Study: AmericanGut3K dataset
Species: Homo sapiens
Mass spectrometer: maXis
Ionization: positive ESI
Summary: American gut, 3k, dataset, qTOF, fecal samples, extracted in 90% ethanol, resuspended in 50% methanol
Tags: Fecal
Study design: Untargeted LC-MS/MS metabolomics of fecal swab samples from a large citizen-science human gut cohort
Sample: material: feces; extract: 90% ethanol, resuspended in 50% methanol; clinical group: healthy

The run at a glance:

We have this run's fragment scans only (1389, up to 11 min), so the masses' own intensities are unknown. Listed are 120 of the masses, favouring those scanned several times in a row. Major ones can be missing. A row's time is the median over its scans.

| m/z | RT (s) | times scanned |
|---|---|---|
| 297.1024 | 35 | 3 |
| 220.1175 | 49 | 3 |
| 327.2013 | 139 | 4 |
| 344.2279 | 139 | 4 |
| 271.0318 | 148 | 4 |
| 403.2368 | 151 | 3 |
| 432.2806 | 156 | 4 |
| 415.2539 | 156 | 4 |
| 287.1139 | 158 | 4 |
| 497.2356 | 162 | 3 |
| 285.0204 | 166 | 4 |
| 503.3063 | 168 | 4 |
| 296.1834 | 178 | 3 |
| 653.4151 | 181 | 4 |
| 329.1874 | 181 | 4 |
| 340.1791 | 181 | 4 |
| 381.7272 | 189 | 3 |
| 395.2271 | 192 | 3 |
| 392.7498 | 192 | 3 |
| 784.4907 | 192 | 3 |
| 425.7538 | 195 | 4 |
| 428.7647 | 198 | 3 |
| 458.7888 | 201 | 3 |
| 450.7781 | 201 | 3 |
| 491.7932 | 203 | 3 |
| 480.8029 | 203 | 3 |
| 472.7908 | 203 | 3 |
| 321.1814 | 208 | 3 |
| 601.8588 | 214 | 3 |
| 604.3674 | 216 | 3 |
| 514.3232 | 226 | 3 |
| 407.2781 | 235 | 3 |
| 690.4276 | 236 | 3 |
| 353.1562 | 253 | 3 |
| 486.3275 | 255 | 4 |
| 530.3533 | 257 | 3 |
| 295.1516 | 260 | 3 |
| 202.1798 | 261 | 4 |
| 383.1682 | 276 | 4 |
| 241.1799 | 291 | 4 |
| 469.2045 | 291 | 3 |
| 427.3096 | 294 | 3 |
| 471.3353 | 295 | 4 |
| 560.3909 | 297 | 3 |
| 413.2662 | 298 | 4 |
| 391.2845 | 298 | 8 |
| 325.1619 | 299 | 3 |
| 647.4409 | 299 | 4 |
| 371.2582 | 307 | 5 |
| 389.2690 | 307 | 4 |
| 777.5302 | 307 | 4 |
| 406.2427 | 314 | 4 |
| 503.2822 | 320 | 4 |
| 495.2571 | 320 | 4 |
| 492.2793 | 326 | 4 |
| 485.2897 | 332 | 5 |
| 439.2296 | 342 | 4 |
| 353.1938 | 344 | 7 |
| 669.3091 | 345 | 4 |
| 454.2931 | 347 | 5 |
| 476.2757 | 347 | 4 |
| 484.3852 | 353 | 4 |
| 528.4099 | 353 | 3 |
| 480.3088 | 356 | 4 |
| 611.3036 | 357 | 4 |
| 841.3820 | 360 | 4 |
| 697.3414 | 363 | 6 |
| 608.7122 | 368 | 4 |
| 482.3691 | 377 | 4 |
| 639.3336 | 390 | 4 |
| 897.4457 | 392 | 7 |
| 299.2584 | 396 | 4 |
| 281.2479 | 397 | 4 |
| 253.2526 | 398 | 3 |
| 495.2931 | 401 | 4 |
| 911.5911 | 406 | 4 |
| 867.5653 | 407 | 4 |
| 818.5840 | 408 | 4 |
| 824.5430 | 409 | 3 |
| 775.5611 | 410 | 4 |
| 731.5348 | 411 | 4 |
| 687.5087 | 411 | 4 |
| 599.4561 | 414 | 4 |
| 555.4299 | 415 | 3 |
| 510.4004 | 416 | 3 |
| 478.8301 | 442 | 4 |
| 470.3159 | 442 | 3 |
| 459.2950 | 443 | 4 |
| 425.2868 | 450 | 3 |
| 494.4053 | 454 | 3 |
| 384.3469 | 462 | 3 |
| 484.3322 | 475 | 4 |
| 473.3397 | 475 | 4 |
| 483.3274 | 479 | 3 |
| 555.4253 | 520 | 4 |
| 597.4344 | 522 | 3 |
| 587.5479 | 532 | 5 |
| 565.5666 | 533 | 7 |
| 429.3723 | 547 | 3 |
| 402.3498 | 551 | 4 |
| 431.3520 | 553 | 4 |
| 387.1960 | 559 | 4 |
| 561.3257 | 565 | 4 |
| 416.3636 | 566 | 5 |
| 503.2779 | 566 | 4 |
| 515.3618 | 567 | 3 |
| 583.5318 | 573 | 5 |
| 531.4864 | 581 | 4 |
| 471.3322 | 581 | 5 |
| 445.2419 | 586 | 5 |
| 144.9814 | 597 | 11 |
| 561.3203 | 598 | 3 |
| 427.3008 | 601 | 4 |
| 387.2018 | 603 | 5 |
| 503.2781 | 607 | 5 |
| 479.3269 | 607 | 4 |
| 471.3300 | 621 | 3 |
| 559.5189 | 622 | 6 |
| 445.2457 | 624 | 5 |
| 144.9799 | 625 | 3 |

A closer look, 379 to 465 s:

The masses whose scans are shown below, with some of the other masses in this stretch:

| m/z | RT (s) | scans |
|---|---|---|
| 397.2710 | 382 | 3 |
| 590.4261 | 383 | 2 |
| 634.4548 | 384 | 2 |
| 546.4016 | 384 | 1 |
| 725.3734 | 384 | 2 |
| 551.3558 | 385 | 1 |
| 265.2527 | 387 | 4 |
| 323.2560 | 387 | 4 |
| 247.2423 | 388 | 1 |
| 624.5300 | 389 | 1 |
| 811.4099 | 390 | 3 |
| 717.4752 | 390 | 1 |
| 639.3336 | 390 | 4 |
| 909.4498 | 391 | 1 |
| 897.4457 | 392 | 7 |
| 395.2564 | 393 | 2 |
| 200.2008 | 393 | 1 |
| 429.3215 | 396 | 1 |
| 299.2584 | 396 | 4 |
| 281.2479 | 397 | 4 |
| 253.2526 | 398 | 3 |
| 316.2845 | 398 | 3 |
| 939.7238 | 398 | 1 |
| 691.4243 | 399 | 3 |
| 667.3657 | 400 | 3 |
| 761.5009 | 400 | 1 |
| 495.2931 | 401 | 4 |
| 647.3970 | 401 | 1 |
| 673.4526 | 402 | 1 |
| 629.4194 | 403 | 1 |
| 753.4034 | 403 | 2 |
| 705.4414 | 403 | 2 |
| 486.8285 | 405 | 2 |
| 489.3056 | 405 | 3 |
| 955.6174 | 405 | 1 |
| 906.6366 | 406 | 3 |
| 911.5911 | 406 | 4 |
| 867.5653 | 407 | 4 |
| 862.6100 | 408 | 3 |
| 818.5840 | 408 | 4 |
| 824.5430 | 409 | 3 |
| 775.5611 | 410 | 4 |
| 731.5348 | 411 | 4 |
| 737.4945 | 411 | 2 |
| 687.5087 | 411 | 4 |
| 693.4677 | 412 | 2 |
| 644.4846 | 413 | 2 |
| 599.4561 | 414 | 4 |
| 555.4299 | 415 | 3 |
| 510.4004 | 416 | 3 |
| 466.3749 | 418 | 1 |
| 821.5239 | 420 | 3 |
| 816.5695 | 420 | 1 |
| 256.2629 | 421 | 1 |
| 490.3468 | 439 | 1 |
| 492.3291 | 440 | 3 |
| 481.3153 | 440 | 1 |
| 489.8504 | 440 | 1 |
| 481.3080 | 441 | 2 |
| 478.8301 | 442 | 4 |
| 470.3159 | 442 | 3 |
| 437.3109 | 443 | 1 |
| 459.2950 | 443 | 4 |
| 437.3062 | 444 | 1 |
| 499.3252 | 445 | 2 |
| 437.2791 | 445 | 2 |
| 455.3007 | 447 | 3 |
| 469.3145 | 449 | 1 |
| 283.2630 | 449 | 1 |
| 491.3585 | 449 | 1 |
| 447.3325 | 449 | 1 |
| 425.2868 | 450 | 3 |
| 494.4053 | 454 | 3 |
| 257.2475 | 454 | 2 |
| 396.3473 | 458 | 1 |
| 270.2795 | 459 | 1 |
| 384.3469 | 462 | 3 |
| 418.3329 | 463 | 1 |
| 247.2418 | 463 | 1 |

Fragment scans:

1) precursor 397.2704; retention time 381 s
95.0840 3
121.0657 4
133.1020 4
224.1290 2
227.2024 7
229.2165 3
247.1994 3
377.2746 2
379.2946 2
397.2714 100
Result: Ion formula C24H38NaO3+; adduct and structure open. This ion alone may not settle the call.

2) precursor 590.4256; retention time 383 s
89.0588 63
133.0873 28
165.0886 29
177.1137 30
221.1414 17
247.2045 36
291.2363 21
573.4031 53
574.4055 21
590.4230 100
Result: Best ion formula, uncertain: C31H60NO9+.

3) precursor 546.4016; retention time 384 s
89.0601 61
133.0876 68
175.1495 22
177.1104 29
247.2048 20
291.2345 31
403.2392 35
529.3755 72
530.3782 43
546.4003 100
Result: Mass differences fit NH3 to 529.3755. Fragment formulas: 529.3755 C29H53O8+, 247.2048 C17H27O+. Best ion formula, uncertain: C29H56NO8+.

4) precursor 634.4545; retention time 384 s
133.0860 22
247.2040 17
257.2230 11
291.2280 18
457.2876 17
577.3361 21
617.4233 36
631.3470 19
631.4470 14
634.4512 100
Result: Fragments: 617.4233 C33H61O10+, 247.2040 C17H27O+, 133.0860 C6H13O3+. Best ion formula, uncertain: C33H64NO10+.

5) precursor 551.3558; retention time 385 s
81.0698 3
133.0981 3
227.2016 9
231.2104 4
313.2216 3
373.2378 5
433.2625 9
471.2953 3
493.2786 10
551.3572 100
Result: Best ion formula, uncertain: C31H51O8+. This scan alone may not settle the call.

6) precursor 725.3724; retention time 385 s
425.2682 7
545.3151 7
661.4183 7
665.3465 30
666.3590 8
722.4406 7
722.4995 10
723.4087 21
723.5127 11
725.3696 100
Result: Peaks explained: 665.3465 C33H54NaO12+, 545.3151 C24H49O13+. Best ion formula, uncertain: C35H58NaO14+.

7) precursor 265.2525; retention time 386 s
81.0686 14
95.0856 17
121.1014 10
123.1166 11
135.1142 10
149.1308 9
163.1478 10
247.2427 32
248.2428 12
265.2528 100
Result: Mass differences fit H2O to 247.2427. Ion formula C18H33O+; adduct and structure open. This scan alone may not settle the call.

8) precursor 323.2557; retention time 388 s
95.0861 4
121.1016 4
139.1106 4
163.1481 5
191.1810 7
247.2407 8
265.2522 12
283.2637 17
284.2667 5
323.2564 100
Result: Best ion formula, uncertain: C18H36NaO3+.

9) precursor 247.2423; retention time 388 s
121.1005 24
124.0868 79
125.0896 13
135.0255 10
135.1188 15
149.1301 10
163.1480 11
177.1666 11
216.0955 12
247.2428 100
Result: Ion formula C18H31+; adduct and structure open. This scan alone may not settle the call. Some main peaks are unassigned, so the spectrum may be mixed.

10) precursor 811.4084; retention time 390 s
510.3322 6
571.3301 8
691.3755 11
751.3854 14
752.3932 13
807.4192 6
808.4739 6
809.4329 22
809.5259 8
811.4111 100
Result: Mass differences fit C2H4O2 to 751.3854. Best ion formula, uncertain: C39H64NaO16+.

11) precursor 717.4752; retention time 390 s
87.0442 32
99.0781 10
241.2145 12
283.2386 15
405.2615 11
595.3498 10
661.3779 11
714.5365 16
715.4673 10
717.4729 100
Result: Best ion formula, uncertain: C38H69O12+. This scan alone may not settle the call.

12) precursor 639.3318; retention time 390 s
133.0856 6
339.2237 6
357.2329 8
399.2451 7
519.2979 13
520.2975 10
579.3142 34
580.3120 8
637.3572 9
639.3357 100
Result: Best ion formula, uncertain: C31H52NaO12+. This scan alone may not settle the call.

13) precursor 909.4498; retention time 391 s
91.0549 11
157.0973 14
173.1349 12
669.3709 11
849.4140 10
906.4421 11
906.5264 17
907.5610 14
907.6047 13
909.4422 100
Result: Best ion formula, uncertain: C44H70NaO18+. This scan alone may not settle the call.

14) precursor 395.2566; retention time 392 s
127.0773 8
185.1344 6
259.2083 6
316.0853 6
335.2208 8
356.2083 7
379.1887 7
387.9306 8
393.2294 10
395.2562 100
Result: Ion formula C24H36NaO3+; adduct and structure open. This ion alone may not settle the call.

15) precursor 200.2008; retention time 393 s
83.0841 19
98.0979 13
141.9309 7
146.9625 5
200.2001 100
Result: Ion formula C12H26NO+; adduct and structure open. This scan alone may not settle the call.

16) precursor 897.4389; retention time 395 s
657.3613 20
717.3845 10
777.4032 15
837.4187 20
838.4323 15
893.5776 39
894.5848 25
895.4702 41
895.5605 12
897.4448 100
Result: Mass differences fit C2H4O2 to 837.4187. Best ion formula, uncertain: C43H70NaO18+. This scan alone may not settle the call.

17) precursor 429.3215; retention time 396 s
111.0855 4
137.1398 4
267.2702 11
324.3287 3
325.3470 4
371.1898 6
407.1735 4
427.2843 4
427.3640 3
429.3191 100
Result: Best ion formula, uncertain: C24H45O6+.

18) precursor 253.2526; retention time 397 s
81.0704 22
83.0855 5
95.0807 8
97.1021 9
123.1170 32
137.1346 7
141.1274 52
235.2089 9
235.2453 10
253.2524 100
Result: C17H33O+; most likely C17H32O as [M+H]+. No structure assigned. This scan alone may not settle the call.

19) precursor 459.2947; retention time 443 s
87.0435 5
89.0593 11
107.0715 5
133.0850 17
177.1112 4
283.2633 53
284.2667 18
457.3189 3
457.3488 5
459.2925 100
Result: Mass differences fit C6H8O6 to 283.2633. Best ion formula, uncertain: C24H43O8+. This scan alone may not settle the call.

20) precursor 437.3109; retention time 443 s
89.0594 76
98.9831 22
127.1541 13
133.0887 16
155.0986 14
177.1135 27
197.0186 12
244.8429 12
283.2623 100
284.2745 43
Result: Best ion formula, uncertain: C22H45O8+.

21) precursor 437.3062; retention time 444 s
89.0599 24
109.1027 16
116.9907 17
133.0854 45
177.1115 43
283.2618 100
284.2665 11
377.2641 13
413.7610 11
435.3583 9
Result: By mass alone: 89.0599 C4H9O2+.

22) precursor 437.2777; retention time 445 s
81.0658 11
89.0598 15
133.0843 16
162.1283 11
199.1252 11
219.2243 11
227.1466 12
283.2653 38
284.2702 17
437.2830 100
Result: By mass alone: 162.1283 C11H16N+, 89.0598 C4H9O2+.

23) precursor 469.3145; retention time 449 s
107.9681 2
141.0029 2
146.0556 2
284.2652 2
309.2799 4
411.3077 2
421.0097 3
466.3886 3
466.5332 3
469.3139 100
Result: Best ion formula, uncertain: C26H45O7+. This scan alone may not settle the call.

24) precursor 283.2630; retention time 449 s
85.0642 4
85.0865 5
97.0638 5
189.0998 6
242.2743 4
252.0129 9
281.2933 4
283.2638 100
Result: Fragments: 97.0638 C6H9O+, 85.0642 C5H9O+. Best ion formula, uncertain: C18H35O2+.

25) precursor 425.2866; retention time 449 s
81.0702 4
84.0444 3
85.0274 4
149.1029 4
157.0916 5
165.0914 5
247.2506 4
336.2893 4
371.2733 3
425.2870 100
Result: Best ion formula, uncertain: C22H42NaO6+. This scan alone may not settle the call.

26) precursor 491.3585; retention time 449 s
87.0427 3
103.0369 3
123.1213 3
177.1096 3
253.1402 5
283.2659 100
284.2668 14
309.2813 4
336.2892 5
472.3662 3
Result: Ion formula C26H51O8+; adduct and structure open. This scan alone may not settle the call.

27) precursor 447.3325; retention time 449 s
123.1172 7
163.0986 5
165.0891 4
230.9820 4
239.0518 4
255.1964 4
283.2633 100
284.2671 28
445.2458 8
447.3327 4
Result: C24H47O7+; most likely C24H46O7 as [M+H]+. No structure assigned.
Ranked candidates for C24H46O7 [M+H]+:
2-[2-[2-(2-hexadecanoyloxyethoxy)ethoxy]ethoxy]acetic acid, CCCCCCCCCCCCCCCC(=O)OCCOCCOCCOCC(=O)O 0.46
CCCCCCCCCCCCCCCC(=O)OCCOCC(O)C1OCC(O)C1O 0.06
something else 0.48

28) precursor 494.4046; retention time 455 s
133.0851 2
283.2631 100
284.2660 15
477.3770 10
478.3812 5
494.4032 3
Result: Mass differences fit NH3 to 477.3770. Ion formula C26H56NO7+; adduct and structure open. Some main peaks are unassigned, so the spectrum may be mixed.

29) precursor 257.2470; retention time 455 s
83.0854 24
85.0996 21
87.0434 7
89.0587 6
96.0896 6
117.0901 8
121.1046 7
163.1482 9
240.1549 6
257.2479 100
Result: Assigned ions: 117.0901 C6H13O2+, 87.0434 C4H7O2+, 83.0854 C6H11+. C16H33O2+; most likely C16H32O2 as [M+H]+. No structure assigned.

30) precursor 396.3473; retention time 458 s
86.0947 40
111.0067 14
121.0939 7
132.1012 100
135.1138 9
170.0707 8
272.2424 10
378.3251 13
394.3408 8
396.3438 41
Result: A weak lead: FA 18:1 amide of leucine, C24H45NO3, [M+H]+. This scan alone may not settle the call.

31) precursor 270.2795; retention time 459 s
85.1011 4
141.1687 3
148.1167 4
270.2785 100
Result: Best ion formula, uncertain: C17H36NO+.

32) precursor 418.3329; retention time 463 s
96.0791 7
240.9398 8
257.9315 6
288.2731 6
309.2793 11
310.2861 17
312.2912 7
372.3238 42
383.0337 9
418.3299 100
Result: Best ion formula, uncertain: C26H44NO3+.

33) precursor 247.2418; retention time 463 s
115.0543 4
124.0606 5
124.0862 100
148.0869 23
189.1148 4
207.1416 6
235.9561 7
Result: Ion formula C18H31+; adduct and structure open. This scan alone may not settle the call. Some main peaks are unassigned, so the spectrum may be mixed.

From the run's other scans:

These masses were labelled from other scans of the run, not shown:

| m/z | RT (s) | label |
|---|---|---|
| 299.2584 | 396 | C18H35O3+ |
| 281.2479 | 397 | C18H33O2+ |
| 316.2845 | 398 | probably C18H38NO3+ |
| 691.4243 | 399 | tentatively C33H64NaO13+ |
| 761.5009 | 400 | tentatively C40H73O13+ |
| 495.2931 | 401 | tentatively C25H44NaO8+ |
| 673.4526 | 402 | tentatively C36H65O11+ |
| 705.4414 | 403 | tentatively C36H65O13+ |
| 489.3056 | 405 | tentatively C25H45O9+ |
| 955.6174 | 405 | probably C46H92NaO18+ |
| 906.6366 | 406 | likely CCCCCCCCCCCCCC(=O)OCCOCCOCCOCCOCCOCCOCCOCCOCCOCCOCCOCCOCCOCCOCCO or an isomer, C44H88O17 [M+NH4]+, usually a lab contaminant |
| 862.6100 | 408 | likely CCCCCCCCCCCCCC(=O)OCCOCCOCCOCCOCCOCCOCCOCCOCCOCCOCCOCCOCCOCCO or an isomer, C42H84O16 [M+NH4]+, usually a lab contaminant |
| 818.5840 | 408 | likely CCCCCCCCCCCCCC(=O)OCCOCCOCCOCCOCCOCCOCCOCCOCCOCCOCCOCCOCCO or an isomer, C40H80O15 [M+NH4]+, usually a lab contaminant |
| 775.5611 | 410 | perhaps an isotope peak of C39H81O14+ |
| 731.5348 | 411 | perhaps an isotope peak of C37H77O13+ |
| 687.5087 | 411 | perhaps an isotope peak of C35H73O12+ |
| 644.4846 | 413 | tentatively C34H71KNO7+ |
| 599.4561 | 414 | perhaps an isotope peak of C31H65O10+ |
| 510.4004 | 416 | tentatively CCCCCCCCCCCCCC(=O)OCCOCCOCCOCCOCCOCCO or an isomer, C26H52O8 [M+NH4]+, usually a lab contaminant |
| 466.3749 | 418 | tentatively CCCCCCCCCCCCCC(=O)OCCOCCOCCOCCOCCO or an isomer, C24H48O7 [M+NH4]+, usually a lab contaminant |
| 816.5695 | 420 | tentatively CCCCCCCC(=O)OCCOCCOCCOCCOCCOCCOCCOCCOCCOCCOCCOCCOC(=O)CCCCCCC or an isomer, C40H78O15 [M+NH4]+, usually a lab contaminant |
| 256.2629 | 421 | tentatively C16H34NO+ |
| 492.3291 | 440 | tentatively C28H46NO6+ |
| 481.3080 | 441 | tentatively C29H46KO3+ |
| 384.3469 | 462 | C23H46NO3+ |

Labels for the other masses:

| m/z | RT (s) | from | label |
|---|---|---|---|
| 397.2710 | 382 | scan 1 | probably C24H38NaO3+ |
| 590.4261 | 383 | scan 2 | tentatively C31H60NO9+ |
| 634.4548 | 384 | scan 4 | tentatively C33H64NO10+ |
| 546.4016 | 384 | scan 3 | tentatively C29H56NO8+ |
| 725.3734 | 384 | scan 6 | tentatively C35H58NaO14+ |
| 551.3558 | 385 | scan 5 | tentatively C31H51O8+ |
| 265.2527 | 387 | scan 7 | probably C18H33O+ |
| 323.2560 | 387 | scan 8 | tentatively C18H36NaO3+ |
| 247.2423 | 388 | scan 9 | probably C18H31+ (the spectrum may be mixed) |
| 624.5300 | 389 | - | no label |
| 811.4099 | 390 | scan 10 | tentatively C39H64NaO16+ |
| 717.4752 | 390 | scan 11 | tentatively C38H69O12+ |
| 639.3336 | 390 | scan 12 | tentatively C31H52NaO12+ |
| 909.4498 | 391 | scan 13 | tentatively C44H70NaO18+ |
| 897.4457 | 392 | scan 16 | tentatively C43H70NaO18+ |
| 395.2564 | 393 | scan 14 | probably C24H36NaO3+ |
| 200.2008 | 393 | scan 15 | probably C12H26NO+ |
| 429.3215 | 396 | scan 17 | tentatively C24H45O6+ |
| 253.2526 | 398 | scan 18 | probably C17H32O [M+H]+ |
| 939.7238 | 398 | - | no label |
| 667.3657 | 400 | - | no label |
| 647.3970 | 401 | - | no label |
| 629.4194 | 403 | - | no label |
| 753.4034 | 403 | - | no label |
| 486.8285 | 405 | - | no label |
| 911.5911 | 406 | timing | probably [M+Na]+ of the molecule that gives 906.6366 (C44H88O17), usually a lab contaminant |
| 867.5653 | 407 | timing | probably [M+Na]+ of the molecule that gives 862.6100 (C42H84O16), usually a lab contaminant |
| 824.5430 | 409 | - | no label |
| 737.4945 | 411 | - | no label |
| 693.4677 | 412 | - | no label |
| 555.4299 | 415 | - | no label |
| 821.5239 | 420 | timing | probably [M+Na]+ of the molecule that gives 816.5695 (C40H78O15), usually a lab contaminant |
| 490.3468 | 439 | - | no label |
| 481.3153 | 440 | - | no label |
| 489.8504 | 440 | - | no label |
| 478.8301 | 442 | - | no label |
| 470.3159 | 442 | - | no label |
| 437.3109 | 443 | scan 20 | tentatively C22H45O8+ |
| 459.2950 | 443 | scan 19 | tentatively C24H43O8+ |
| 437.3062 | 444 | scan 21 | no label |
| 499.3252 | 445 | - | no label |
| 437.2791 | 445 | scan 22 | no label |
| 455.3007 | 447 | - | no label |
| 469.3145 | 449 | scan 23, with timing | tentatively C26H45O7+, though it may just be [M+Na]+ of the molecule that gives 447.3325 (C24H46O7) |
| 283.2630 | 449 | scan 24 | tentatively C18H35O2+ |
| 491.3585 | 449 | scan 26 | probably C26H51O8+ |
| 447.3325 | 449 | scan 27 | probably C24H46O7 [M+H]+ |
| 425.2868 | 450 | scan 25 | tentatively C22H42NaO6+ |
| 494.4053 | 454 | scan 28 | probably C26H56NO7+ (the spectrum may be mixed) |
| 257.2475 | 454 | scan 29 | probably C16H32O2 [M+H]+ |
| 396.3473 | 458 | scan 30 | tentatively FA 18:1 amide of leucine, C24H45NO3 [M+H]+ |
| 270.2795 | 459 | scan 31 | tentatively C17H36NO+ |
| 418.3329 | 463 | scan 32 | tentatively C26H44NO3+ |
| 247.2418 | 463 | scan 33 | probably C18H31+ (the spectrum may be mixed) |

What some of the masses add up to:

- At 406 s, 2 masses probably come from one molecule, likely CCCCCCCCCCCCCC(=O)OCCOCCOCCOCCOCCOCCOCCOCCOCCOCCOCCOCCOCCOCCOCCO or an isomer (C44H88O17), usually a lab contaminant: 906.6366 [M+NH4]+ and 911.5911 [M+Na]+.
- At 408 s, 2 masses probably come from one molecule, likely CCCCCCCCCCCCCC(=O)OCCOCCOCCOCCOCCOCCOCCOCCOCCOCCOCCOCCOCCOCCO or an isomer (C42H84O16), usually a lab contaminant: 862.6100 [M+NH4]+ and 867.5653 [M+Na]+.
- At 420 s, 2 masses probably come from one molecule, tentatively CCCCCCCC(=O)OCCOCCOCCOCCOCCOCCOCCOCCOCCOCCOCCOCCOC(=O)CCCCCCC or an isomer (C40H78O15), usually a lab contaminant: 816.5695 [M+NH4]+ and 821.5239 [M+Na]+.